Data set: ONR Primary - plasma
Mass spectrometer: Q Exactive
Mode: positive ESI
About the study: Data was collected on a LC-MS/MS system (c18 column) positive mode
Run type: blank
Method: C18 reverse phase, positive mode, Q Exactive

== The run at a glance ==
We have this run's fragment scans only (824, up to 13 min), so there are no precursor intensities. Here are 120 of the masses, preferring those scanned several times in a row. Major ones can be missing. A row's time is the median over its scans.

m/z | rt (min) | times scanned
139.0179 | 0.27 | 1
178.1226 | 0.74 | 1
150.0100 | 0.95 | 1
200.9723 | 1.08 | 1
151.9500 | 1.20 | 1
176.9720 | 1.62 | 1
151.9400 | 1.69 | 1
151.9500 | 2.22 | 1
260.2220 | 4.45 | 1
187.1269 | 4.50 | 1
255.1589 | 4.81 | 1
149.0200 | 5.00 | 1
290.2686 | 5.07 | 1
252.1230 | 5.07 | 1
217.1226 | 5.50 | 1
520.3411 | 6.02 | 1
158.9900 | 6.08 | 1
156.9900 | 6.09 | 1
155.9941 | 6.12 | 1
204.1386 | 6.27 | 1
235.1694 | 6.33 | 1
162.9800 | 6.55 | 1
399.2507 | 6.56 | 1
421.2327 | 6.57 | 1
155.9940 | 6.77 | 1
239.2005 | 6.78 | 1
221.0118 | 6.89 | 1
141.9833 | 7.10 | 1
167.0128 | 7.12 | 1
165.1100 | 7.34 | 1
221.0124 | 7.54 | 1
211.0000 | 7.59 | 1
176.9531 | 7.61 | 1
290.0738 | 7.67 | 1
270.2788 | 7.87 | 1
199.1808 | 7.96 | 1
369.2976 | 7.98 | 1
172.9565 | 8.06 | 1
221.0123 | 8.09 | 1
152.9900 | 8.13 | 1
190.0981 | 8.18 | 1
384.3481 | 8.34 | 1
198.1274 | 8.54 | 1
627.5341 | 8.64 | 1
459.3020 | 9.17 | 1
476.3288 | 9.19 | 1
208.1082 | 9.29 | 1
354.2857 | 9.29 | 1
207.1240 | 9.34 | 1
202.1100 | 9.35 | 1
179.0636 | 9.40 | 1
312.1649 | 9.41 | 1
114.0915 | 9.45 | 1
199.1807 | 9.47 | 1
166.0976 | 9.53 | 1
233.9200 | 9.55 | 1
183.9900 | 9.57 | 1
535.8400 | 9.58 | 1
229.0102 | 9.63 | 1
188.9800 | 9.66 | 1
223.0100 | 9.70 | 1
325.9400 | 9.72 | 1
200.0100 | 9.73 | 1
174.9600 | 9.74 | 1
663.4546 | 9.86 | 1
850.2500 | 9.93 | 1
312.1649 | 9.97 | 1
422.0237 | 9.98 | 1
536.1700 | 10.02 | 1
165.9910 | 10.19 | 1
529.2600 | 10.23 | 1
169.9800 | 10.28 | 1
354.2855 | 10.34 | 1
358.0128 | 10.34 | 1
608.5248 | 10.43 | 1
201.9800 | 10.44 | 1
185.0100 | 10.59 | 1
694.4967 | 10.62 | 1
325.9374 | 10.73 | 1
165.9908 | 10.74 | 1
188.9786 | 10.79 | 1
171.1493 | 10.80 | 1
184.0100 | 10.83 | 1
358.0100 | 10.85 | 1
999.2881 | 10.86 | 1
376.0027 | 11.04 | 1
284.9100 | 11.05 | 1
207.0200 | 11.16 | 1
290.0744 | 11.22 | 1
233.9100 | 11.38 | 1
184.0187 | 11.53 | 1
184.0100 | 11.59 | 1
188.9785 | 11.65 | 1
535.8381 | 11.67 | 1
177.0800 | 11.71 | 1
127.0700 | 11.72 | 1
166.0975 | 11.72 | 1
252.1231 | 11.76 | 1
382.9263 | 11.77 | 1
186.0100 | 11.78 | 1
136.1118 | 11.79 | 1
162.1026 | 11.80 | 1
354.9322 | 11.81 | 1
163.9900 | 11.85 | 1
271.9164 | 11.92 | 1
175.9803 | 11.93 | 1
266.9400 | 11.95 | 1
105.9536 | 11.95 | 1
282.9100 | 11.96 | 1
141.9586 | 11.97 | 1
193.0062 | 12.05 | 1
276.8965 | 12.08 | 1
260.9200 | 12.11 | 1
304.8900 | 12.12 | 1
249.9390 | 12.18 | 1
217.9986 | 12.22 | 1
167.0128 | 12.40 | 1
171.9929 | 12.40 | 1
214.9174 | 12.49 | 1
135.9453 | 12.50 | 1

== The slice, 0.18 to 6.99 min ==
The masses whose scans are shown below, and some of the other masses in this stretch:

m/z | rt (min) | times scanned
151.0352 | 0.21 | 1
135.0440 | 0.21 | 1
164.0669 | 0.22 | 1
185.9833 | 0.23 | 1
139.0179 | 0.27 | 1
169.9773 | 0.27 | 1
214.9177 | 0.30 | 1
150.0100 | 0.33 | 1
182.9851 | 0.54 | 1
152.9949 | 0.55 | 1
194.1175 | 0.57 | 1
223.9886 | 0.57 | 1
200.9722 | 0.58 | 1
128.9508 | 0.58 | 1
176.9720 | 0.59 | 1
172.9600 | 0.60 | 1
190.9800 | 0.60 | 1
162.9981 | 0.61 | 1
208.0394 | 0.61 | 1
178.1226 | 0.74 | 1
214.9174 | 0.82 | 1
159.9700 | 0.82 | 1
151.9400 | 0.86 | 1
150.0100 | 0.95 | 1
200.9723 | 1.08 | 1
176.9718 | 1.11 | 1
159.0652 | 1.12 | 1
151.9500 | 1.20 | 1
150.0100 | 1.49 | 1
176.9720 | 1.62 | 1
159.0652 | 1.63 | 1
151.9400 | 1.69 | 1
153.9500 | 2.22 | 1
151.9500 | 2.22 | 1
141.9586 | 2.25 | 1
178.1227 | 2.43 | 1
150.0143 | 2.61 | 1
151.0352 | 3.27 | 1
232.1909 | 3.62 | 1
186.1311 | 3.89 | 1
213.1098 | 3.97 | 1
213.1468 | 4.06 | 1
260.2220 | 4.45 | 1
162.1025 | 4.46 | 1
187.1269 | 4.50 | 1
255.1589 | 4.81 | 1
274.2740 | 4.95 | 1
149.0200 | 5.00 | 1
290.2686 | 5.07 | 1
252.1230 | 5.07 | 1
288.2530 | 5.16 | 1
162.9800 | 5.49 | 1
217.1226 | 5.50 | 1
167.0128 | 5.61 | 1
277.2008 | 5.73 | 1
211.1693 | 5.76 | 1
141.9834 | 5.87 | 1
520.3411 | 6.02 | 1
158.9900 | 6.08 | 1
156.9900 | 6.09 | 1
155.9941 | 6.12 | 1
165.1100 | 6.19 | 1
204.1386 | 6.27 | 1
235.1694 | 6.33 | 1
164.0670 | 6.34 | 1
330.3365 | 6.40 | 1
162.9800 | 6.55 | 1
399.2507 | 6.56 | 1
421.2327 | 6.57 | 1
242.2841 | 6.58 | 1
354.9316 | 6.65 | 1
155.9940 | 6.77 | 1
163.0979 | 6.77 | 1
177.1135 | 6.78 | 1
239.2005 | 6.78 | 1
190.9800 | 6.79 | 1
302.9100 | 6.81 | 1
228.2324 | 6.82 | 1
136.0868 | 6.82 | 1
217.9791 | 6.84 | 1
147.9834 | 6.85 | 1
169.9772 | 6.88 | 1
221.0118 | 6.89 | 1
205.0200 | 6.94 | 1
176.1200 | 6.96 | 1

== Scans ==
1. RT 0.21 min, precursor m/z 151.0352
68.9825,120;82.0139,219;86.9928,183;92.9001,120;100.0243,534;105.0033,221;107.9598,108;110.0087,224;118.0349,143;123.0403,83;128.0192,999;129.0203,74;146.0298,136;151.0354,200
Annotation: Likely magnesium adduct ion: MgC5H7N2O2+.

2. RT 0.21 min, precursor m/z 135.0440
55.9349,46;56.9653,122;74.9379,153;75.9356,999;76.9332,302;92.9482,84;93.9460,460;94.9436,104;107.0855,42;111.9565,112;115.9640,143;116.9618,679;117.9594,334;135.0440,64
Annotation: Tentative composition C8H7O2+. Some main peaks are unassigned, so the spectrum may be mixed.

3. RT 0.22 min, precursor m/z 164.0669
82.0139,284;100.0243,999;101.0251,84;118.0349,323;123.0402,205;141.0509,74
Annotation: Likely magnesium adduct ion: MgC6H10N3O+.

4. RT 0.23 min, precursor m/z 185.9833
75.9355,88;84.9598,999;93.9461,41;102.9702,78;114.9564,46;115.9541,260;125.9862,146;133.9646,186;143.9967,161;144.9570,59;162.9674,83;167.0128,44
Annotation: Likely inorganic or metal-containing ion.

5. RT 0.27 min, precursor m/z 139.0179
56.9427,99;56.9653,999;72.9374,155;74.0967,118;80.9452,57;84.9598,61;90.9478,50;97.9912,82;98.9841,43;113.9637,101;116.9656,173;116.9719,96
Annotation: Likely inorganic or metal-containing ion.

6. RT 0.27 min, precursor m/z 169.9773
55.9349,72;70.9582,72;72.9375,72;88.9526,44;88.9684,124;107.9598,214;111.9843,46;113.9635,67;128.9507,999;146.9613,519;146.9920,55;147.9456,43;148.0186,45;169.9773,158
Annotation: Likely inorganic or metal-containing ion.

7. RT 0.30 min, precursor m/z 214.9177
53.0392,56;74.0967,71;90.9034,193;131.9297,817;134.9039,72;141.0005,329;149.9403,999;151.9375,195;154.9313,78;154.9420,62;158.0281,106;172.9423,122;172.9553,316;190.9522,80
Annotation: Likely inorganic or metal-containing ion.

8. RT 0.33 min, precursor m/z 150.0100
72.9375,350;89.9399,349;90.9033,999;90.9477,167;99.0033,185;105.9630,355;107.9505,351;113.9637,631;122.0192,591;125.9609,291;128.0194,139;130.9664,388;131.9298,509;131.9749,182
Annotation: Likely inorganic or metal-containing ion.

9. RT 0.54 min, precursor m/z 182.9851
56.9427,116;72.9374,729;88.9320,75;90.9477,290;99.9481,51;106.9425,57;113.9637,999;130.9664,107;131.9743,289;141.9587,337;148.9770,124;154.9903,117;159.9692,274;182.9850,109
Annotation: Likely inorganic or metal-containing ion.

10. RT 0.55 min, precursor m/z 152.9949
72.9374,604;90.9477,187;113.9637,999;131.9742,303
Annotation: Likely inorganic or metal-containing ion.

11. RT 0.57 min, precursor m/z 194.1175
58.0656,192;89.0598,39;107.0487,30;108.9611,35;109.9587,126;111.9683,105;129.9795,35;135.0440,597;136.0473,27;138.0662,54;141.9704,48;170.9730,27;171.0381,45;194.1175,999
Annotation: C11H16NO2+; most likely C11H15NO2 as [M+H]+. No structure assigned. This scan alone may not settle the call.
Annotated peaks: m/z 194.1175 precursor; m/z 135.0440 C8H7O2+ loss of C3H9N; m/z 107.0487 C7H7O+ loss of C4H9NO; m/z 58.0656 C3H8N+

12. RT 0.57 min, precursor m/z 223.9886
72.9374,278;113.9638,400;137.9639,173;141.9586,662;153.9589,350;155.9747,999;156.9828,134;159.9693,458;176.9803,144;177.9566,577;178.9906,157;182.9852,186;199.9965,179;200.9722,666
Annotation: Likely inorganic or metal-containing ion.

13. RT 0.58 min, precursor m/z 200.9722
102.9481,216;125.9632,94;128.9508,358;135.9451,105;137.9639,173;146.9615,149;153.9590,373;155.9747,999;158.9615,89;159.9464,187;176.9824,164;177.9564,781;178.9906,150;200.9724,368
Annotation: Likely inorganic or metal-containing ion.

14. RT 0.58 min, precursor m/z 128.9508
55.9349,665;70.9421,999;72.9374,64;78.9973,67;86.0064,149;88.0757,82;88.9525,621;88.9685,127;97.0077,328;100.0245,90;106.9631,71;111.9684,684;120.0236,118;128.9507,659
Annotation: Likely inorganic or metal-containing ion.

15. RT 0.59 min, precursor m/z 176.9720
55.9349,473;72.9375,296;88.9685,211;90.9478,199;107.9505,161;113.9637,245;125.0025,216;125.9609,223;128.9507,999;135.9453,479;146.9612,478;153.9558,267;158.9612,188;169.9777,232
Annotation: Likely inorganic or metal-containing ion.

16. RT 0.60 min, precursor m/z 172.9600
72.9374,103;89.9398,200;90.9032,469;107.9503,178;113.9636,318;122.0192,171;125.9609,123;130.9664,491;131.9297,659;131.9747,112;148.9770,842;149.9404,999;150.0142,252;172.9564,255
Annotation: Likely inorganic or metal-containing ion.

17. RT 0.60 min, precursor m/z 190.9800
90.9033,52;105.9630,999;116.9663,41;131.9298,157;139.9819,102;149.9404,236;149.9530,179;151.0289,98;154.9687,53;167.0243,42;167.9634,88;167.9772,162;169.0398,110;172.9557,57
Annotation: Likely inorganic or metal-containing ion.

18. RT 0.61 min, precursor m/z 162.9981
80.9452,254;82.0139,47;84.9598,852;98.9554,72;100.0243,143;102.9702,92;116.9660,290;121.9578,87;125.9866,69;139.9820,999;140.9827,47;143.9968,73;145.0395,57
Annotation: Likely inorganic or metal-containing ion.

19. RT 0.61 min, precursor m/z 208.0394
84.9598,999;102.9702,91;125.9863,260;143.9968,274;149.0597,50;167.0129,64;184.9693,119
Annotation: Likely calcium adduct ion: CaC7H10N3O2+.

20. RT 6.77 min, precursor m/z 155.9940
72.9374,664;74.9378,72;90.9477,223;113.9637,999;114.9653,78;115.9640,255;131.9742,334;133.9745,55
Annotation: Likely inorganic or metal-containing ion.

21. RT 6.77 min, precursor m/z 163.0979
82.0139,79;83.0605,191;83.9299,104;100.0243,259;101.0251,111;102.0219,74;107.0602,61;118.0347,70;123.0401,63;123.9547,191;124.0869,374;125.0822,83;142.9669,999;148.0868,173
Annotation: Tentative composition C8H11N4+. The call may need more than this one scan. Some main peaks are unassigned, so the spectrum may be mixed.

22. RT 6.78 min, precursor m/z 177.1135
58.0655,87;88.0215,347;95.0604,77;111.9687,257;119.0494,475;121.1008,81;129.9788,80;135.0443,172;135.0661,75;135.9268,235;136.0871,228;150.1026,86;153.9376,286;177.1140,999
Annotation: Tentative composition C9H13N4+. This ion alone may not settle the call.

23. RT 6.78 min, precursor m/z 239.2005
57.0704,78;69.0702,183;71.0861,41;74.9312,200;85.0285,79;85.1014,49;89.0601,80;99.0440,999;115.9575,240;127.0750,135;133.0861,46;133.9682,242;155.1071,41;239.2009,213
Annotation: Tentative composition C15H27O2+.
Annotated peaks: m/z 239.2009 precursor; m/z 155.1071 C9H15O2+ loss of C6H12; m/z 127.0750 C7H11O2+; m/z 99.0440 C5H7O2+; m/z 85.1014 C6H13+; m/z 85.0285 C4H5O2+; m/z 71.0861 C5H11+; m/z 69.0702 C5H9+; m/z 57.0704 C4H9+

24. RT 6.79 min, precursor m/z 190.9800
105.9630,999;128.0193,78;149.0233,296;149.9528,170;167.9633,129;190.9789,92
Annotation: Likely inorganic or metal-containing ion.

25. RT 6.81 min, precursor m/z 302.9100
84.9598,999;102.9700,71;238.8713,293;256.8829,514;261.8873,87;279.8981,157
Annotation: Likely inorganic or metal-containing ion.

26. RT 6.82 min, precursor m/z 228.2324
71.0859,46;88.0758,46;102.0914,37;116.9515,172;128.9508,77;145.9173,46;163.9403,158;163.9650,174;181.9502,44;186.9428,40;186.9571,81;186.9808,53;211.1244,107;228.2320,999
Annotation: The ion is C14H30NO+. This scan alone may not settle the call.

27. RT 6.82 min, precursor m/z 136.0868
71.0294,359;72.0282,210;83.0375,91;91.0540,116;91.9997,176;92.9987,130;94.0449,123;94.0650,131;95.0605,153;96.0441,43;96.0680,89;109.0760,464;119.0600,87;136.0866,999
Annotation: The ion is C7H10N3+.

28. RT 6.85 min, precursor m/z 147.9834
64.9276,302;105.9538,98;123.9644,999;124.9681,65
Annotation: Likely inorganic or metal-containing ion.

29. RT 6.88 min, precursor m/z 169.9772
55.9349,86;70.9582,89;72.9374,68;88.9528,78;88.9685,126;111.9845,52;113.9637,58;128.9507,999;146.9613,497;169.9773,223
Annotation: Likely inorganic or metal-containing ion.

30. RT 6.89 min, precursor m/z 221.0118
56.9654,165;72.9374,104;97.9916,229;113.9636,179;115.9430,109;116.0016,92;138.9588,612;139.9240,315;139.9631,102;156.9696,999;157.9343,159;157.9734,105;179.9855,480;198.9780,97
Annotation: Likely inorganic or metal-containing ion.

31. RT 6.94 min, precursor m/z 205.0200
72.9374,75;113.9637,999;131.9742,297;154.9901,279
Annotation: Likely inorganic or metal-containing ion.

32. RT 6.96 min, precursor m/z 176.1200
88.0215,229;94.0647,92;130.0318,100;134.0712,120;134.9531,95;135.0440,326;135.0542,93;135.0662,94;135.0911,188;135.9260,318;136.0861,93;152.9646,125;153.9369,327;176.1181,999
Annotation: No formula scored well. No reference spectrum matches.

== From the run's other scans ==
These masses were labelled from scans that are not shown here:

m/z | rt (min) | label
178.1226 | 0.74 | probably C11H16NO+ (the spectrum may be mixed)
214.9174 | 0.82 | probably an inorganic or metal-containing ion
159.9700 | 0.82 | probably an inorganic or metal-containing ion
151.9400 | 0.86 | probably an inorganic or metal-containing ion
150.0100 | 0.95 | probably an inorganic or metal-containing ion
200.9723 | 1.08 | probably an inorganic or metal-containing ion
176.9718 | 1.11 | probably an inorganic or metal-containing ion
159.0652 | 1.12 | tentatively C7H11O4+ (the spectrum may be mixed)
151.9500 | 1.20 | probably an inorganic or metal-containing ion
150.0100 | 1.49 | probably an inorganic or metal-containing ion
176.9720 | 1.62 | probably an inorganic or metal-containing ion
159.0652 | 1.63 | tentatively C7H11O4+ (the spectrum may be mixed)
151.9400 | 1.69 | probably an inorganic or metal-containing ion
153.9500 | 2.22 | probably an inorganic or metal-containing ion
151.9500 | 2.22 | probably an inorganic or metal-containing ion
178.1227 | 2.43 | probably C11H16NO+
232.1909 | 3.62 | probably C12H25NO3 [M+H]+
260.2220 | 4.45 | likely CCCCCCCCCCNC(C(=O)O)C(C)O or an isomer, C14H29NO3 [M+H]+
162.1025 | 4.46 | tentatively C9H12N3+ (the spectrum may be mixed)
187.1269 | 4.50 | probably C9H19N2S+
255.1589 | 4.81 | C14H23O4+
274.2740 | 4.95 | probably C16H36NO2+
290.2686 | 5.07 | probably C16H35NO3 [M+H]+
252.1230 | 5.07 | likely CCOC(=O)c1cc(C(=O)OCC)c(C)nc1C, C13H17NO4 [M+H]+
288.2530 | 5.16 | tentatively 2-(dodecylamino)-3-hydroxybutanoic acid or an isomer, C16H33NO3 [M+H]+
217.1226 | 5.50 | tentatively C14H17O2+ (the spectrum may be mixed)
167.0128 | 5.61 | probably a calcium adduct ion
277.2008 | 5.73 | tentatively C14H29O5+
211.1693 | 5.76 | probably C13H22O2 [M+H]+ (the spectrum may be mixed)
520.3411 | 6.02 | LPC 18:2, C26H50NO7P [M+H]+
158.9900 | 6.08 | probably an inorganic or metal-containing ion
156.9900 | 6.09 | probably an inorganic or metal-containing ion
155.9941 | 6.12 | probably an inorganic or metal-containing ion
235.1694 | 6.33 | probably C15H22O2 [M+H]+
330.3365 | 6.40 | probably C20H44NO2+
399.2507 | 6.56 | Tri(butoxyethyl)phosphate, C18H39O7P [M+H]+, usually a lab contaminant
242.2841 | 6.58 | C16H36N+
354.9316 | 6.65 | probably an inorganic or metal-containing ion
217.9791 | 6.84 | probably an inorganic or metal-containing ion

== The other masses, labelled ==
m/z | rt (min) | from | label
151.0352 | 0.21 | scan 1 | probably a magnesium adduct ion
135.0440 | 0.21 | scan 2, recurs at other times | tentatively C8H7O2+ (the spectrum may be mixed) (perhaps background, or a peak's tail)
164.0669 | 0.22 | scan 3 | probably a magnesium adduct ion
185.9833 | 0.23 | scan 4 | probably an inorganic or metal-containing ion
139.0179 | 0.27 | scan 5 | probably an inorganic or metal-containing ion
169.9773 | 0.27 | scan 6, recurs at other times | probably an inorganic or metal-containing ion (perhaps background, or a peak's tail)
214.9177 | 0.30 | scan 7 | probably an inorganic or metal-containing ion
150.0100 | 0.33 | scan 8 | probably an inorganic or metal-containing ion
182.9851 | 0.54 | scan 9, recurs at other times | probably an inorganic or metal-containing ion (perhaps background, or a peak's tail)
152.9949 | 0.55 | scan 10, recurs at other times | probably an inorganic or metal-containing ion (perhaps background, or a peak's tail)
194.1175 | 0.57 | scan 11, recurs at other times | probably C11H15NO2 [M+H]+ (perhaps background, or a peak's tail)
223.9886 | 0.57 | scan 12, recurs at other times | probably an inorganic or metal-containing ion (perhaps background, or a peak's tail)
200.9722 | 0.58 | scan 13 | probably an inorganic or metal-containing ion
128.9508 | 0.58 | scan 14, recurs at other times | probably an inorganic or metal-containing ion (perhaps background, or a peak's tail)
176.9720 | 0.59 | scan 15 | probably an inorganic or metal-containing ion
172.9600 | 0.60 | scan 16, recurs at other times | probably an inorganic or metal-containing ion (perhaps background, or a peak's tail)
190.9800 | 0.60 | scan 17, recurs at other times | probably an inorganic or metal-containing ion (perhaps background, or a peak's tail)
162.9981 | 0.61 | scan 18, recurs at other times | probably an inorganic or metal-containing ion (perhaps background, or a peak's tail)
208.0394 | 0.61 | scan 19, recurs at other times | probably a calcium adduct ion (perhaps background, or a peak's tail)
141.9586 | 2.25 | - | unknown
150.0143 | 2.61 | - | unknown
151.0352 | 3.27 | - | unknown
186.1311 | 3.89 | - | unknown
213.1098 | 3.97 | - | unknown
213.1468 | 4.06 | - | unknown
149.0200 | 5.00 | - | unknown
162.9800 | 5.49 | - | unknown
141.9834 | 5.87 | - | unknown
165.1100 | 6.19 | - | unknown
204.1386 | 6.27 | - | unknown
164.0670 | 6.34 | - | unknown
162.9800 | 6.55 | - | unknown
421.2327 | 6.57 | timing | probably [M+Na]+ of the molecule that gives 399.2507 (Tri(butoxyethyl)phosphate), usually a lab contaminant
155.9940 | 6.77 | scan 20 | probably an inorganic or metal-containing ion
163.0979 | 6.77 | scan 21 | tentatively C8H11N4+ (the spectrum may be mixed)
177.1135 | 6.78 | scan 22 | tentatively C9H13N4+
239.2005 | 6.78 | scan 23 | tentatively C15H27O2+
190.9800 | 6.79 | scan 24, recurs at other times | probably an inorganic or metal-containing ion (perhaps background, or a peak's tail)
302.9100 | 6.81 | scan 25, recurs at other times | probably an inorganic or metal-containing ion (perhaps background, or a peak's tail)
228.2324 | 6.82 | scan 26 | probably C14H30NO+
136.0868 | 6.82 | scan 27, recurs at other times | probably C7H10N3+ (perhaps background, or a peak's tail)
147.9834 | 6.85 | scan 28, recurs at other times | probably an inorganic or metal-containing ion (perhaps background, or a peak's tail)
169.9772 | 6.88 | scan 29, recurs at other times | probably an inorganic or metal-containing ion (perhaps background, or a peak's tail)
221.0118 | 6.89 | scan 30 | probably an inorganic or metal-containing ion
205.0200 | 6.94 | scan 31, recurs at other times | probably an inorganic or metal-containing ion (perhaps background, or a peak's tail)
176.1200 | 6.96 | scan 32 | unknown

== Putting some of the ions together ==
- At 6.56 min, 2 masses probably come from one molecule, Tri(butoxyethyl)phosphate (C18H39O7P), usually a lab contaminant: 399.2507 [M+H]+ and 421.2327 [M+Na]+.